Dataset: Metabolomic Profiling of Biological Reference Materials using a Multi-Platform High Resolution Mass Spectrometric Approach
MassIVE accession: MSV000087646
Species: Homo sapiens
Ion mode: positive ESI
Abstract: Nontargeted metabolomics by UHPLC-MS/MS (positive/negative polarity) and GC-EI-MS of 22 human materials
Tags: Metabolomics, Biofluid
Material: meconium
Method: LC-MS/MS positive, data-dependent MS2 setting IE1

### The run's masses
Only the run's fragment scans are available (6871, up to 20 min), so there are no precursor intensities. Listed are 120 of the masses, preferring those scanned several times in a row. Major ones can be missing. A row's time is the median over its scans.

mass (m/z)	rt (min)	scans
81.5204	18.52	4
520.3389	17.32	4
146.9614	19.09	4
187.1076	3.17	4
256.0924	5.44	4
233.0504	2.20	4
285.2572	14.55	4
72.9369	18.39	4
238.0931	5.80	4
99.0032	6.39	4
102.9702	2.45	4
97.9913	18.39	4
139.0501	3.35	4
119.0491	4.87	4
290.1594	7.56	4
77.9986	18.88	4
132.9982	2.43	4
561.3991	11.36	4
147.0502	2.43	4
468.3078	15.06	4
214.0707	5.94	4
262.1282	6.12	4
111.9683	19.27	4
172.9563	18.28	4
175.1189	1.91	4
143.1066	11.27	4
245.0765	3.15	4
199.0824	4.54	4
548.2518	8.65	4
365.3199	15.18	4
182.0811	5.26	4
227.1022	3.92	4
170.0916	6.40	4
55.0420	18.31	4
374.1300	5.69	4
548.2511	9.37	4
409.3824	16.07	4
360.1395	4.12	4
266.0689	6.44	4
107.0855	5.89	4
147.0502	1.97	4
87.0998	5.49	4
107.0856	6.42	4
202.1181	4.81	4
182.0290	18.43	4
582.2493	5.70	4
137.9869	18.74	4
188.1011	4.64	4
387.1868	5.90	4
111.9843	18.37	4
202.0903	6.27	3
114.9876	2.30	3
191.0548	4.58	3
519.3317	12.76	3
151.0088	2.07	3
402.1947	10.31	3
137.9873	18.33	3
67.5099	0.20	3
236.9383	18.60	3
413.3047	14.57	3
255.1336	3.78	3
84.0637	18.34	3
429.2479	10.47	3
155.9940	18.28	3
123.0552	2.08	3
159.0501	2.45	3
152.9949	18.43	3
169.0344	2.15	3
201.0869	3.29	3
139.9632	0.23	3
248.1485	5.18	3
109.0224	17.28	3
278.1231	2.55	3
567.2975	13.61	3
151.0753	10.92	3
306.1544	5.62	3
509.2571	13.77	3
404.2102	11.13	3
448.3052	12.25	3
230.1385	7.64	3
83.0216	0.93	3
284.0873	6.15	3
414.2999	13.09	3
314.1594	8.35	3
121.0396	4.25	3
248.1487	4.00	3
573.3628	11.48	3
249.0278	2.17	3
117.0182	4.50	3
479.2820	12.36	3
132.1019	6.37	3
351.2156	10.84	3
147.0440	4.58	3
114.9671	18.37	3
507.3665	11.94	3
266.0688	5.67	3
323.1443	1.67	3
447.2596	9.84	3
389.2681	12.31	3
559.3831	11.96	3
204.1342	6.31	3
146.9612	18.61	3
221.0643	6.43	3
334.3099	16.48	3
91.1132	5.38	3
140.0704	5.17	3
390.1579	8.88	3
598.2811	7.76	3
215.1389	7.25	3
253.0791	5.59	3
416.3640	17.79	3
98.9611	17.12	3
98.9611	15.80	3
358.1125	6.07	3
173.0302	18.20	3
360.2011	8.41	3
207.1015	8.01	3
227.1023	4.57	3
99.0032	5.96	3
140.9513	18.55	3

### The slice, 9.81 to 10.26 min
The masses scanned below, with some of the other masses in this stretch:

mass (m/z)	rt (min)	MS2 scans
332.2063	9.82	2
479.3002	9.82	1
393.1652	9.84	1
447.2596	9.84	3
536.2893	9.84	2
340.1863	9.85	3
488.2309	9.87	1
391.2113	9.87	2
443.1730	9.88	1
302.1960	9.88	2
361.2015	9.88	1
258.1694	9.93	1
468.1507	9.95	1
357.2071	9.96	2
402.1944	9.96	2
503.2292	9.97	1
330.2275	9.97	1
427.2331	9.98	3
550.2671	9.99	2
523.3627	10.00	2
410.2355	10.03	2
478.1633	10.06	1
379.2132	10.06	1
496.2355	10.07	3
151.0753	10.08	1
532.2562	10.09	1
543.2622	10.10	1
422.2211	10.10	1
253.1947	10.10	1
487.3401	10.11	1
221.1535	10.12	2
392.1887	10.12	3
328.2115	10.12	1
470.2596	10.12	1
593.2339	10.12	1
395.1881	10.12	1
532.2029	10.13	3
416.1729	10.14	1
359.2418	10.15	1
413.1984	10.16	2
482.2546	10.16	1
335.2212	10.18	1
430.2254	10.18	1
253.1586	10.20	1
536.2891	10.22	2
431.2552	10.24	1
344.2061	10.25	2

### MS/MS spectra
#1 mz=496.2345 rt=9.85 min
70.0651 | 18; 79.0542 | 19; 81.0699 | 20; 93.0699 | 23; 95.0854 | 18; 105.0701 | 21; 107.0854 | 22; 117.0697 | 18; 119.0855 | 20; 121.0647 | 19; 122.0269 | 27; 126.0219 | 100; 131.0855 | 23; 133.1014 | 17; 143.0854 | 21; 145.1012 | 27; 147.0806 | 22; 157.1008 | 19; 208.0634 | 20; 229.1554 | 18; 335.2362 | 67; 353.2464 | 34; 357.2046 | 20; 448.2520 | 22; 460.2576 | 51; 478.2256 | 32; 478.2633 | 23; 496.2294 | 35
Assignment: Losses from the precursor: HCl to 460.2576. Small ions: 157.1008 C12H13+, 145.1012 C11H13+, 143.0854 C11H11+, 133.1014 C10H13+, 131.0855 C10H11+, 121.0647 C8H9O+, 119.0855 C9H11+, 117.0697 C9H9+, 107.0854 C8H11+, 105.0701 C8H9+, 95.0854 C7H11+, 93.0699 C7H9+, 81.0699 C6H9+, 79.0542 C6H7+, 70.0651 C4H8N+.

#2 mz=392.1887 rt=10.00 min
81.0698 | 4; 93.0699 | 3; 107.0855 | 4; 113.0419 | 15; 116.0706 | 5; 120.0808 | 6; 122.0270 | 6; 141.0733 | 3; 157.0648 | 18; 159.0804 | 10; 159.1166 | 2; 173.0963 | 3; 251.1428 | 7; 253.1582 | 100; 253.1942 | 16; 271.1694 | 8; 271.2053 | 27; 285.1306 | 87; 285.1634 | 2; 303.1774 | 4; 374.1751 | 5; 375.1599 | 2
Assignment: Composition C21H30NO4S+; not identified further. Likely class: Steroids and steroid derivatives.
Peaks:
  81.0698 = C6H9+
  113.0419 = C6H9S+
  116.0706 = C5H10NO2+
  120.0808 = C8H10N+
  122.0270 = C3H8NO2S+
  157.0648 = C11H9O+
  159.0804 = C11H11O+
  251.1428 = C18H19O+
  253.1582 = C18H21O+
  253.1942 = C19H25+
  271.1694 = C18H23O2+
  271.2053 = C19H27O+
  285.1306 = C18H21OS+
  303.1774 = C19H27OS+ (C2H3NO3 lost)

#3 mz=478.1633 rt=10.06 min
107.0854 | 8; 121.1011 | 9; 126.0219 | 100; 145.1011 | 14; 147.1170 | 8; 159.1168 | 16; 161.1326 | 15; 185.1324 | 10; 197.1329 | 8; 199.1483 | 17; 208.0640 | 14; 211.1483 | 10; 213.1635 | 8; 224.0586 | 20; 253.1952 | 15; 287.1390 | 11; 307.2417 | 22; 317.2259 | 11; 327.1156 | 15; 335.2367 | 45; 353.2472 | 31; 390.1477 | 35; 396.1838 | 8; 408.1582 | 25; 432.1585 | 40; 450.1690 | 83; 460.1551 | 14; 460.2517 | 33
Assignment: Losses from the precursor: CO to 450.1690, CH2O2 to 432.1585. Small ions: 161.1326 C12H17+, 159.1168 C12H15+, 147.1170 C11H15+, 145.1011 C11H13+, 121.1011 C9H13+, 107.0854 C8H11+.

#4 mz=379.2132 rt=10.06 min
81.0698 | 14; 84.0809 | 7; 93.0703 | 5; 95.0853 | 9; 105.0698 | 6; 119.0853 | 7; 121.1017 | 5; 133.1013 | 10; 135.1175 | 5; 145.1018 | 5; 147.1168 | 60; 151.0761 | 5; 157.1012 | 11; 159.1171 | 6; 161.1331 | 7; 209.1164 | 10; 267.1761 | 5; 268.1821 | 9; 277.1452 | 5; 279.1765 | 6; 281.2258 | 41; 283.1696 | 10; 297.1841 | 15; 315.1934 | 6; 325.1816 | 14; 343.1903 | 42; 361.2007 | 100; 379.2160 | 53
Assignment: Losses from the precursor: 3 H2O to 325.1816. Small ions: 159.1171 C12H15+, 157.1012 C12H13+, 147.1168 C11H15+, 133.1013 C10H13+, 121.1017 C9H13+, 119.0853 C9H11+, 105.0698 C8H9+, 95.0853 C7H11+, 93.0703 C7H9+, 84.0809 C5H10N+, 81.0698 C6H9+.

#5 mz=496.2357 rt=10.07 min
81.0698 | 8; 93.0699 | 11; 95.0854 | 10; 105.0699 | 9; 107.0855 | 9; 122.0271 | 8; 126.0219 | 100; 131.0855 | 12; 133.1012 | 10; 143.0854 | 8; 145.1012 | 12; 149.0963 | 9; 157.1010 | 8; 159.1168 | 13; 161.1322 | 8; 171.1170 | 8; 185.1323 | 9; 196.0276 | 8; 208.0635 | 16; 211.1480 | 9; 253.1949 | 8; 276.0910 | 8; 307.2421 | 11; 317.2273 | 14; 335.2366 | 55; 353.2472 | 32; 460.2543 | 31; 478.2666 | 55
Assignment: Small ions: 171.1170 C13H15+, 161.1322 C12H17+, 159.1168 C12H15+, 157.1010 C12H13+, 149.0963 C10H13O+, 145.1012 C11H13+, 143.0854 C11H11+, 133.1012 C10H13+, 131.0855 C10H11+, 107.0855 C8H11+, 105.0699 C8H9+, 95.0854 C7H11+, 93.0699 C7H9+, 81.0698 C6H9+.

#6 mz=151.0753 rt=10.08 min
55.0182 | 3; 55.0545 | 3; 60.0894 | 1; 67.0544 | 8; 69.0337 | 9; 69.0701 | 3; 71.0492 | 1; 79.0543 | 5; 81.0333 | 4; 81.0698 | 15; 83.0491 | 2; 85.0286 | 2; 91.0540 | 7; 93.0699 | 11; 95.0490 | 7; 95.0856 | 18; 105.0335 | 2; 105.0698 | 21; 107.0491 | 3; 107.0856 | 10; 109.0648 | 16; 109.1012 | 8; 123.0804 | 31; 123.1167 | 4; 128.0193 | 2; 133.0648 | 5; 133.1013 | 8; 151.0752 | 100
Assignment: Composition C9H11O2+; not identified further. May be an in-source fragment.
Peaks:
  55.0182 = C3H3O+ (C6H8O lost)
  55.0545 = C4H7+ (C5H4O2 lost)
  67.0544 = C5H7+ (C4H4O2 lost)
  69.0337 = C4H5O+ (C5H6O lost)
  69.0701 = C5H9+ (C4H2O2 lost)
  71.0492 = C4H7O+ (C5H4O lost)
  79.0543 = C6H7+ (C3H4O2 lost)
  81.0333 = C5H5O+ (C4H6O lost)
  81.0698 = C6H9+ (C3H2O2 lost)
  83.0491 = C5H7O+ (C4H4O lost)
  85.0286 = C4H5O2+ (C5H6 lost)
  91.0540 = C7H7+ (C2H4O2 lost)
  93.0699 = C7H9+ (C2H2O2 lost)
  95.0490 = C6H7O+ (C3H4O lost)
  95.0856 = C7H11+ (C2O2 lost)
  105.0335 = C7H5O+ (C2H6O lost)
  105.0698 = C8H9+ (CH2O2 lost)
  107.0491 = C7H7O+ (C2H4O lost)
  107.0856 = C8H11+ (CO2 lost)
  109.0648 = C7H9O+ (C2H2O lost)
  123.0804 = C8H11O+ (CO lost)
  133.0648 = C9H9O+ (H2O lost)
  151.0752 = C9H11O2+ (precursor)

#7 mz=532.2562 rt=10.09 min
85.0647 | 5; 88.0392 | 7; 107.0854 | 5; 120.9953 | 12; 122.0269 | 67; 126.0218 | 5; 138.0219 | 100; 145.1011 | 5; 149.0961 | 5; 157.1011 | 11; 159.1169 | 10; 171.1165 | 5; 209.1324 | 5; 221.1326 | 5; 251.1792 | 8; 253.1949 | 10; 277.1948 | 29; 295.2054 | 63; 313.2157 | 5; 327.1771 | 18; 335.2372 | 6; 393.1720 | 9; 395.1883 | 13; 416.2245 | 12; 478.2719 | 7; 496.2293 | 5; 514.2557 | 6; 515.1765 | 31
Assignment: Small ions: 159.1169 C12H15+, 157.1011 C12H13+, 149.0961 C10H13O+, 145.1011 C11H13+, 88.0392 C3H6NO2+, 85.0647 C5H9O+.

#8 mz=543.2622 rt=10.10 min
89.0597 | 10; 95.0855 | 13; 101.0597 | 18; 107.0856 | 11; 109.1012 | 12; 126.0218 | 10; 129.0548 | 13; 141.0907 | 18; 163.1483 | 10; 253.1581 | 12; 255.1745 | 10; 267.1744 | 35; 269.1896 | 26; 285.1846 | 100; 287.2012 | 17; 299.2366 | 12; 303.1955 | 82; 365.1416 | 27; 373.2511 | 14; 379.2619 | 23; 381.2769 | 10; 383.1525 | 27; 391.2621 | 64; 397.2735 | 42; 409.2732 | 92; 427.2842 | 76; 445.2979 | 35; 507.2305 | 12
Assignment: Tentative composition C27H43O9S+. Likely class: Steroids and steroid derivatives.
Peaks:
  89.0597 = C4H9O2+
  95.0855 = C7H11+
  101.0597 = C5H9O2+
  107.0856 = C8H11+
  109.1012 = C8H13+
  129.0548 = C6H9O3+
  141.0907 = C8H13O2+
  163.1483 = C12H19+
  253.1581 = C18H21O+
  255.1745 = C18H23O+
  267.1744 = C19H23O+
  269.1896 = C19H25O+
  285.1846 = C19H25O2+
  287.2012 = C19H27O2+
  299.2366 = C21H31O+
  303.1955 = C19H27O3+
  365.1416 = C19H25O5S+
  379.2619 = C26H35O2+
  383.1525 = C19H27O6S+
  397.2735 = C26H37O3+

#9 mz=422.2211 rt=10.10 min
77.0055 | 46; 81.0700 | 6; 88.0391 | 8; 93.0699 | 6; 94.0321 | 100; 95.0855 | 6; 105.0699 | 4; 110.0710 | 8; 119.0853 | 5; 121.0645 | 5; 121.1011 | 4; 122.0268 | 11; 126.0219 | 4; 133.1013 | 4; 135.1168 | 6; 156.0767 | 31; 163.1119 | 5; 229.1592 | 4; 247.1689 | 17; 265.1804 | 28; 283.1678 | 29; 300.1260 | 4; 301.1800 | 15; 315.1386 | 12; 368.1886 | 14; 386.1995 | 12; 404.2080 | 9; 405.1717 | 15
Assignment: Losses from the precursor: 2 H2O to 386.1995, 3 H2O to 368.1886. Small ions: 156.0767 C6H10N3O2+, 135.1168 C10H15+, 121.0645 C8H9O+, 119.0853 C9H11+, 110.0710 C5H8N3+, 95.0855 C7H11+, 93.0699 C7H9+, 88.0391 C3H6NO2+, 81.0700 C6H9+. Ranked ion formulas (unconfirmed): C20H32N5O3S+, score 0.12.

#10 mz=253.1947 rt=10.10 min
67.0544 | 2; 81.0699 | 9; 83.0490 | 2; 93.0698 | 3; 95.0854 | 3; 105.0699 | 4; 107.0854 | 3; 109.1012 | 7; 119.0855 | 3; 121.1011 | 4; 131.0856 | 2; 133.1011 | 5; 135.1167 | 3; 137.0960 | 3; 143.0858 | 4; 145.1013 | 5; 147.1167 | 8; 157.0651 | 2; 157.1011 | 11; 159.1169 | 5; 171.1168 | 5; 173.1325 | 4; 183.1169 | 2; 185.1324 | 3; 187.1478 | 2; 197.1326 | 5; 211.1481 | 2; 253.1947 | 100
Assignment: Likely formula C19H28O2 ([M+H-2H2O]+, ion C19H25+).
Structure candidates for C19H28O2 [M+H-2H2O]+, most likely first:
  CC12C=CCC1C1C(O)C=C3CC(O)CCC3(C)C1CC2 (in silico) (0.07)
  CC12CCC(O)CC1=CC=C1C2CCC2(C)C(O)CCC12 (0.06)
  CC12CCC=CC1=CC(O)C1C2CCC2(C)C(O)CCC12 (in silico) (0.03)
  none of these (0.84)
Peaks:
  67.0544 = C5H7+
  81.0699 = C6H9+
  93.0698 = C7H9+
  95.0854 = C7H11+
  105.0699 = C8H9+
  107.0854 = C8H11+
  109.1012 = C8H13+
  119.0855 = C9H11+
  121.1011 = C9H13+
  131.0856 = C10H11+
  133.1011 = C10H13+
  135.1167 = C10H15+
  143.0858 = C11H11+
  145.1013 = C11H13+
  147.1167 = C11H15+
  157.1011 = C12H13+ (C7H12 lost)
  159.1169 = C12H15+ (C7H10 lost)
  171.1168 = C13H15+ (C6H10 lost)
  173.1325 = C13H17+ (C6H8 lost)
  183.1169 = C14H15+ (C5H10 lost)
  185.1324 = C14H17+ (C5H8 lost)
  187.1478 = C14H19+ (C5H6 lost)
  197.1326 = C15H17+ (C4H8 lost)
  211.1481 = C16H19+ (C3H6 lost)
  253.1947 = C19H25+ (precursor)

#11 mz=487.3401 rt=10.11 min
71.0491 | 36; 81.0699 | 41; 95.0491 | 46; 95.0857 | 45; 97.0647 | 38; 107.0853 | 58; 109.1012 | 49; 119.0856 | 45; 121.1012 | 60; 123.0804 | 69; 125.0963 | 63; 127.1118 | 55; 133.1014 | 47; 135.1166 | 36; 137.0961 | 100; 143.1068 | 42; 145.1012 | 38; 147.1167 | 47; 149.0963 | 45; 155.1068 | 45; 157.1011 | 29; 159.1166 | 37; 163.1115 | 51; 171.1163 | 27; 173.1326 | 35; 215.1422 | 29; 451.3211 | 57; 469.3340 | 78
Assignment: Small ions: 173.1326 C13H17+, 171.1163 C13H15+, 163.1115 C11H15O+, 159.1166 C12H15+, 157.1011 C12H13+, 155.1068 C9H15O2+, 149.0963 C10H13O+, 147.1167 C11H15+, 145.1012 C11H13+, 143.1068 C8H15O2+, 137.0961 C9H13O+, 135.1166 C10H15+, 133.1014 C10H13+, 127.1118 C8H15O+, 125.0963 C8H13O+, 123.0804 C8H11O+, 121.1012 C9H13+, 119.0856 C9H11+, 109.1012 C8H13+, 107.0853 C8H11+, 97.0647 C6H9O+, 95.0857 C7H11+, 95.0491 C6H7O+, 81.0699 C6H9+, 71.0491 C4H7O+.

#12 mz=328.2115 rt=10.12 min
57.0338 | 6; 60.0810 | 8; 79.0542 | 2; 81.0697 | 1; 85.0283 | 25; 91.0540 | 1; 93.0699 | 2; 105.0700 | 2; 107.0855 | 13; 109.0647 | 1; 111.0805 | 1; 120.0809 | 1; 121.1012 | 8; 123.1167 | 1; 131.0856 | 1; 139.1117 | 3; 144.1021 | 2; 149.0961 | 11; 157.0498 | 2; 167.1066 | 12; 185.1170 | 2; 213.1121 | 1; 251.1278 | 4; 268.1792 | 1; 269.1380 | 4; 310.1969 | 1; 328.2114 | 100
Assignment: acylcarnitine; CAR 10:2;O; C17H29NO5; [M+H]+. Only the carbons, unsaturation and extra oxygens of the chain are known.
Peaks:
  57.0338 = C3H5O+
  60.0810 = C3H10N+
  79.0542 = C6H7+
  81.0697 = C6H9+
  85.0283 = C4H5O2+
  93.0699 = C7H9+
  105.0700 = C8H9+
  107.0855 = C8H11+
  111.0805 = C7H11O+
  121.1012 = C9H13+
  131.0856 = C10H11+
  139.1117 = C9H15O+
  144.1021 = C7H14NO2+
  149.0961 = C10H13O+
  157.0498 = C7H9O4+
  167.1066 = C10H15O2+
  185.1170 = C10H17O3+
  251.1278 = C14H19O4+
  269.1380 = C14H21O5+ (C3H9N lost)
  328.2114 = C17H30NO5+ (precursor)

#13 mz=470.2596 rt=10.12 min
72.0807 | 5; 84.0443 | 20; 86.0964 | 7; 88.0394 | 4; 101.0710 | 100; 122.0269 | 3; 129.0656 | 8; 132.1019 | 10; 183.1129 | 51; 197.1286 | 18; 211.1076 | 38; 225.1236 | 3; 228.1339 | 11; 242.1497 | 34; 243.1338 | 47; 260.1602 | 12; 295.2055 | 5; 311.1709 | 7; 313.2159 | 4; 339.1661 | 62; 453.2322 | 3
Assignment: Likely formula C21H35N5O7 ([M+H]+, ion C21H36N5O7+). Likely class: Polypeptides.
Structure candidates for C21H35N5O7 [M+H]+, most likely first:
  CC(C)CC(NC(=O)C(CCC(N)=O)NC(=O)C(NC(=O)C1CCC(=O)N1)C(C)C)C(=O)O (in silico) (0.12)
  CCC(C)C(NC(=O)C(CCC(N)=O)NC(=O)C(NC(=O)C1CCC(=O)N1)C(C)C)C(=O)O (in silico) (0.07)
  none of these (0.81)
Peaks:
  72.0807 = C4H10N+
  84.0443 = C4H6NO+
  86.0964 = C5H12N+
  101.0710 = C4H9N2O+
  129.0656 = C5H9N2O2+
  132.1019 = C6H14NO2+
  183.1129 = C9H15N2O2+
  197.1286 = C10H17N2O2+
  211.1076 = C10H15N2O3+
  228.1339 = C10H18N3O3+
  242.1497 = C11H20N3O3+
  243.1338 = C11H19N2O4+
  260.1602 = C11H22N3O4+
  311.1709 = C14H23N4O4+
  339.1661 = C15H23N4O5+

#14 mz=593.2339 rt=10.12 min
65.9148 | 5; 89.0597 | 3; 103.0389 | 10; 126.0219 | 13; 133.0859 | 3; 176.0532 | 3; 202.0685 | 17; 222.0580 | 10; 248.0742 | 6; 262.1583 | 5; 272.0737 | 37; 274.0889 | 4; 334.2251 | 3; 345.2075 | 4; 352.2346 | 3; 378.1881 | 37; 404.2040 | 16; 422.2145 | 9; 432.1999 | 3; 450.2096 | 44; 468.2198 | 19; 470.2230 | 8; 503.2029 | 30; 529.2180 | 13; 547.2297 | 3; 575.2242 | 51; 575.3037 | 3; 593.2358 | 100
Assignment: Tentative composition C29H41N2O7S2+. This ion alone may not settle the call.
Peaks:
  103.0389 = C4H7O3+
  126.0219 = C2H8NO3S+
  176.0532 = C10H10NS+
  202.0685 = C12H12NS+
  222.0580 = C11H12NO2S+
  248.0742 = C13H14NO2S+
  262.1583 = C19H20N+
  272.0737 = C15H14NO2S+
  274.0889 = C15H16NO2S+
  378.1881 = C24H28NOS+
  404.2040 = C26H30NOS+
  422.2145 = C26H32NO2S+
  432.1999 = C27H30NO2S+
  450.2096 = C27H32NO3S+
  468.2198 = C27H34NO4S+
  470.2230 = C26H34N2O4S+•
  503.2029 = C26H35N2O4S2+ (C3H6O3 lost)
  529.2180 = C28H37N2O4S2+ (CH2O2 + H2O lost)
  547.2297 = C28H39N2O5S2+ (CH2O2 lost)
  575.2242 = C29H39N2O6S2+ (H2O lost)
  593.2358 = C29H41N2O7S2+ (precursor)

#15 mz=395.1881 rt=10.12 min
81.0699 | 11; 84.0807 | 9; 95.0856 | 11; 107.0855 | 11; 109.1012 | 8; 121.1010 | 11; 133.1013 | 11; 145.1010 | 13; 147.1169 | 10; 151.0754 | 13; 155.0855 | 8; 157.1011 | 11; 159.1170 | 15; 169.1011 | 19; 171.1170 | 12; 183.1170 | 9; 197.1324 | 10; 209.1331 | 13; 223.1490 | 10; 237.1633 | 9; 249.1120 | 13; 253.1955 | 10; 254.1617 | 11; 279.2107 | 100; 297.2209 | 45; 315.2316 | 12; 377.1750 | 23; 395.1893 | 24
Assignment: Tentative composition C21H31O5S+. Likely class: Steroids and steroid derivatives.
Peaks:
  81.0699 = C6H9+
  95.0856 = C7H11+
  107.0855 = C8H11+
  109.1012 = C8H13+
  121.1010 = C9H13+
  133.1013 = C10H13+
  145.1010 = C11H13+
  147.1169 = C11H15+
  151.0754 = C9H11O2+
  155.0855 = C12H11+
  157.1011 = C12H13+
  159.1170 = C12H15+
  169.1011 = C13H13+
  171.1170 = C13H15+
  183.1170 = C14H15+
  197.1324 = C15H17+
  209.1331 = C16H17+
  223.1490 = C17H19+
  237.1633 = C18H21+
  249.1120 = C14H17O4+
  253.1955 = C19H25+
  297.2209 = C21H29O+ (H2O4S lost)
  315.2316 = C21H31O2+ (SO3 lost)
  395.1893 = C21H31O5S+ (precursor)

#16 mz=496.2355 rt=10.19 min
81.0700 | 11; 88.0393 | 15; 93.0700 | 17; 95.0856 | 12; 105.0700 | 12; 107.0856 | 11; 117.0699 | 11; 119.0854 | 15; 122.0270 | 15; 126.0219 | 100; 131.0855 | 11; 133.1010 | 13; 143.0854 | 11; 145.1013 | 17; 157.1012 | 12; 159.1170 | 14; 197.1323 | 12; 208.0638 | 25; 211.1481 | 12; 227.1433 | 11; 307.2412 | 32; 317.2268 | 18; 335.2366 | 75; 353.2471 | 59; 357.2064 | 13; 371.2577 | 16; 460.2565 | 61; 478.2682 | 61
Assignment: Small ions: 159.1170 C12H15+, 157.1012 C12H13+, 145.1013 C11H13+, 143.0854 C11H11+, 133.1010 C10H13+, 131.0855 C10H11+, 119.0854 C9H11+, 117.0699 C9H9+, 107.0856 C8H11+, 105.0700 C8H9+, 95.0856 C7H11+, 93.0700 C7H9+, 88.0393 C3H6NO2+, 81.0700 C6H9+.

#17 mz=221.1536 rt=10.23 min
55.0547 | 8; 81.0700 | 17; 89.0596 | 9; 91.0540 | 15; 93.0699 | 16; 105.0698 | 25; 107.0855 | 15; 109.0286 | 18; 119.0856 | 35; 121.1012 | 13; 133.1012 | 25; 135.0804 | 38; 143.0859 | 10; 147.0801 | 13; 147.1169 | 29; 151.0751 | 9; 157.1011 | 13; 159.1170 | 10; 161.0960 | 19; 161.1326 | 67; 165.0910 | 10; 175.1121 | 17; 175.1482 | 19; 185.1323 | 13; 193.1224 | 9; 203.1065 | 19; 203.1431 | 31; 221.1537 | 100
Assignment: Composition C14H21O2+; not identified further.
Peaks:
  55.0547 = C4H7+
  81.0700 = C6H9+
  91.0540 = C7H7+
  93.0699 = C7H9+
  105.0698 = C8H9+
  107.0855 = C8H11+
  109.0286 = C6H5O2+
  119.0856 = C9H11+
  121.1012 = C9H13+
  133.1012 = C10H13+ (C4H8O2 lost)
  135.0804 = C9H11O+ (C5H10O lost)
  143.0859 = C11H11+
  147.0801 = C10H11O+ (C4H10O lost)
  147.1169 = C11H15+ (C3H6O2 lost)
  151.0751 = C9H11O2+ (C5H10 lost)
  157.1011 = C12H13+
  159.1170 = C12H15+ (C2H6O2 lost)
  161.0960 = C11H13O+ (C3H8O lost)
  161.1326 = C12H17+ (C2H4O2 lost)
  165.0910 = C10H13O2+ (C4H8 lost)
  175.1121 = C12H15O+ (C2H6O lost)
  175.1482 = C13H19+ (CH2O2 lost)
  185.1323 = C14H17+ (2 H2O lost)
  193.1224 = C12H17O2+ (C2H4 lost)
  203.1431 = C14H19O+ (H2O lost)
  221.1537 = C14H21O2+ (precursor)

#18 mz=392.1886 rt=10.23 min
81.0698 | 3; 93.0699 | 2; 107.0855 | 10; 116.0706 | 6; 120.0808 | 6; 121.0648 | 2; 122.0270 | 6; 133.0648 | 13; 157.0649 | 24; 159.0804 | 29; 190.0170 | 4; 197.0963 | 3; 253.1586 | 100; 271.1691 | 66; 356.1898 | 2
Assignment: Composition C21H30NO4S+; not identified further. Likely class: Steroids and steroid derivatives.
Peaks:
  107.0855 = C8H11+
  116.0706 = C5H10NO2+
  120.0808 = C8H10N+
  122.0270 = C3H8NO2S+
  133.0648 = C9H9O+
  157.0649 = C11H9O+
  159.0804 = C11H11O+
  253.1586 = C18H21O+
  271.1691 = C18H23O2+

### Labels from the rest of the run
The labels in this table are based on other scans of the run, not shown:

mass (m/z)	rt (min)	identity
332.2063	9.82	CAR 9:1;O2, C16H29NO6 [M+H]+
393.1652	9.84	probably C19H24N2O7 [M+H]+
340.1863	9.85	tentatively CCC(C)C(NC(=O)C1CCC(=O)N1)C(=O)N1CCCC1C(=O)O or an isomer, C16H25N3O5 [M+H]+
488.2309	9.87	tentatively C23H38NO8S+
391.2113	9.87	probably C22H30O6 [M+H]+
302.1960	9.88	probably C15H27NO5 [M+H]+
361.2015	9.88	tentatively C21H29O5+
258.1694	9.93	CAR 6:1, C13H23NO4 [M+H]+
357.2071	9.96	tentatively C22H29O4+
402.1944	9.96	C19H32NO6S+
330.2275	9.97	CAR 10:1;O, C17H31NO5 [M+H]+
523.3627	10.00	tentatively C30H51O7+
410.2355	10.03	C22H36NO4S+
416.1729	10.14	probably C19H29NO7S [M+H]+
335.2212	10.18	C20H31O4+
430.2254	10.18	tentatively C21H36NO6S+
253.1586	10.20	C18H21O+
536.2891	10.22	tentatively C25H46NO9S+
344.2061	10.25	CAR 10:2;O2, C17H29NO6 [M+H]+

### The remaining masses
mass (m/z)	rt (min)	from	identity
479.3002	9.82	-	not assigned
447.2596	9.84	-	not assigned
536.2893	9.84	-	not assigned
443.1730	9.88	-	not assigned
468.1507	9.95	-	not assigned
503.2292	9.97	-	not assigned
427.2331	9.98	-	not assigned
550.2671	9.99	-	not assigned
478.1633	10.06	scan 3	not assigned
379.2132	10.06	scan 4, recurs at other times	not assigned (perhaps background, or a peak's tail)
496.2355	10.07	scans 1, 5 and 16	not assigned
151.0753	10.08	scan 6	C9H11O2+
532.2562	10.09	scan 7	not assigned
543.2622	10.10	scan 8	tentatively C27H43O9S+
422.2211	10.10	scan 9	not assigned
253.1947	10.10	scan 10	probably C19H28O2 [M+H-2H2O]+
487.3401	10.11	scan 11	not assigned
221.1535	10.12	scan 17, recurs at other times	C14H21O2+ (perhaps background, or a peak's tail)
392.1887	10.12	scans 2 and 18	C21H30NO4S+
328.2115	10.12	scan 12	CAR 10:2;O, C17H29NO5 [M+H]+
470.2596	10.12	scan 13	probably C21H35N5O7 [M+H]+
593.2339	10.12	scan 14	tentatively C29H41N2O7S2+
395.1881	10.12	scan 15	tentatively C21H31O5S+
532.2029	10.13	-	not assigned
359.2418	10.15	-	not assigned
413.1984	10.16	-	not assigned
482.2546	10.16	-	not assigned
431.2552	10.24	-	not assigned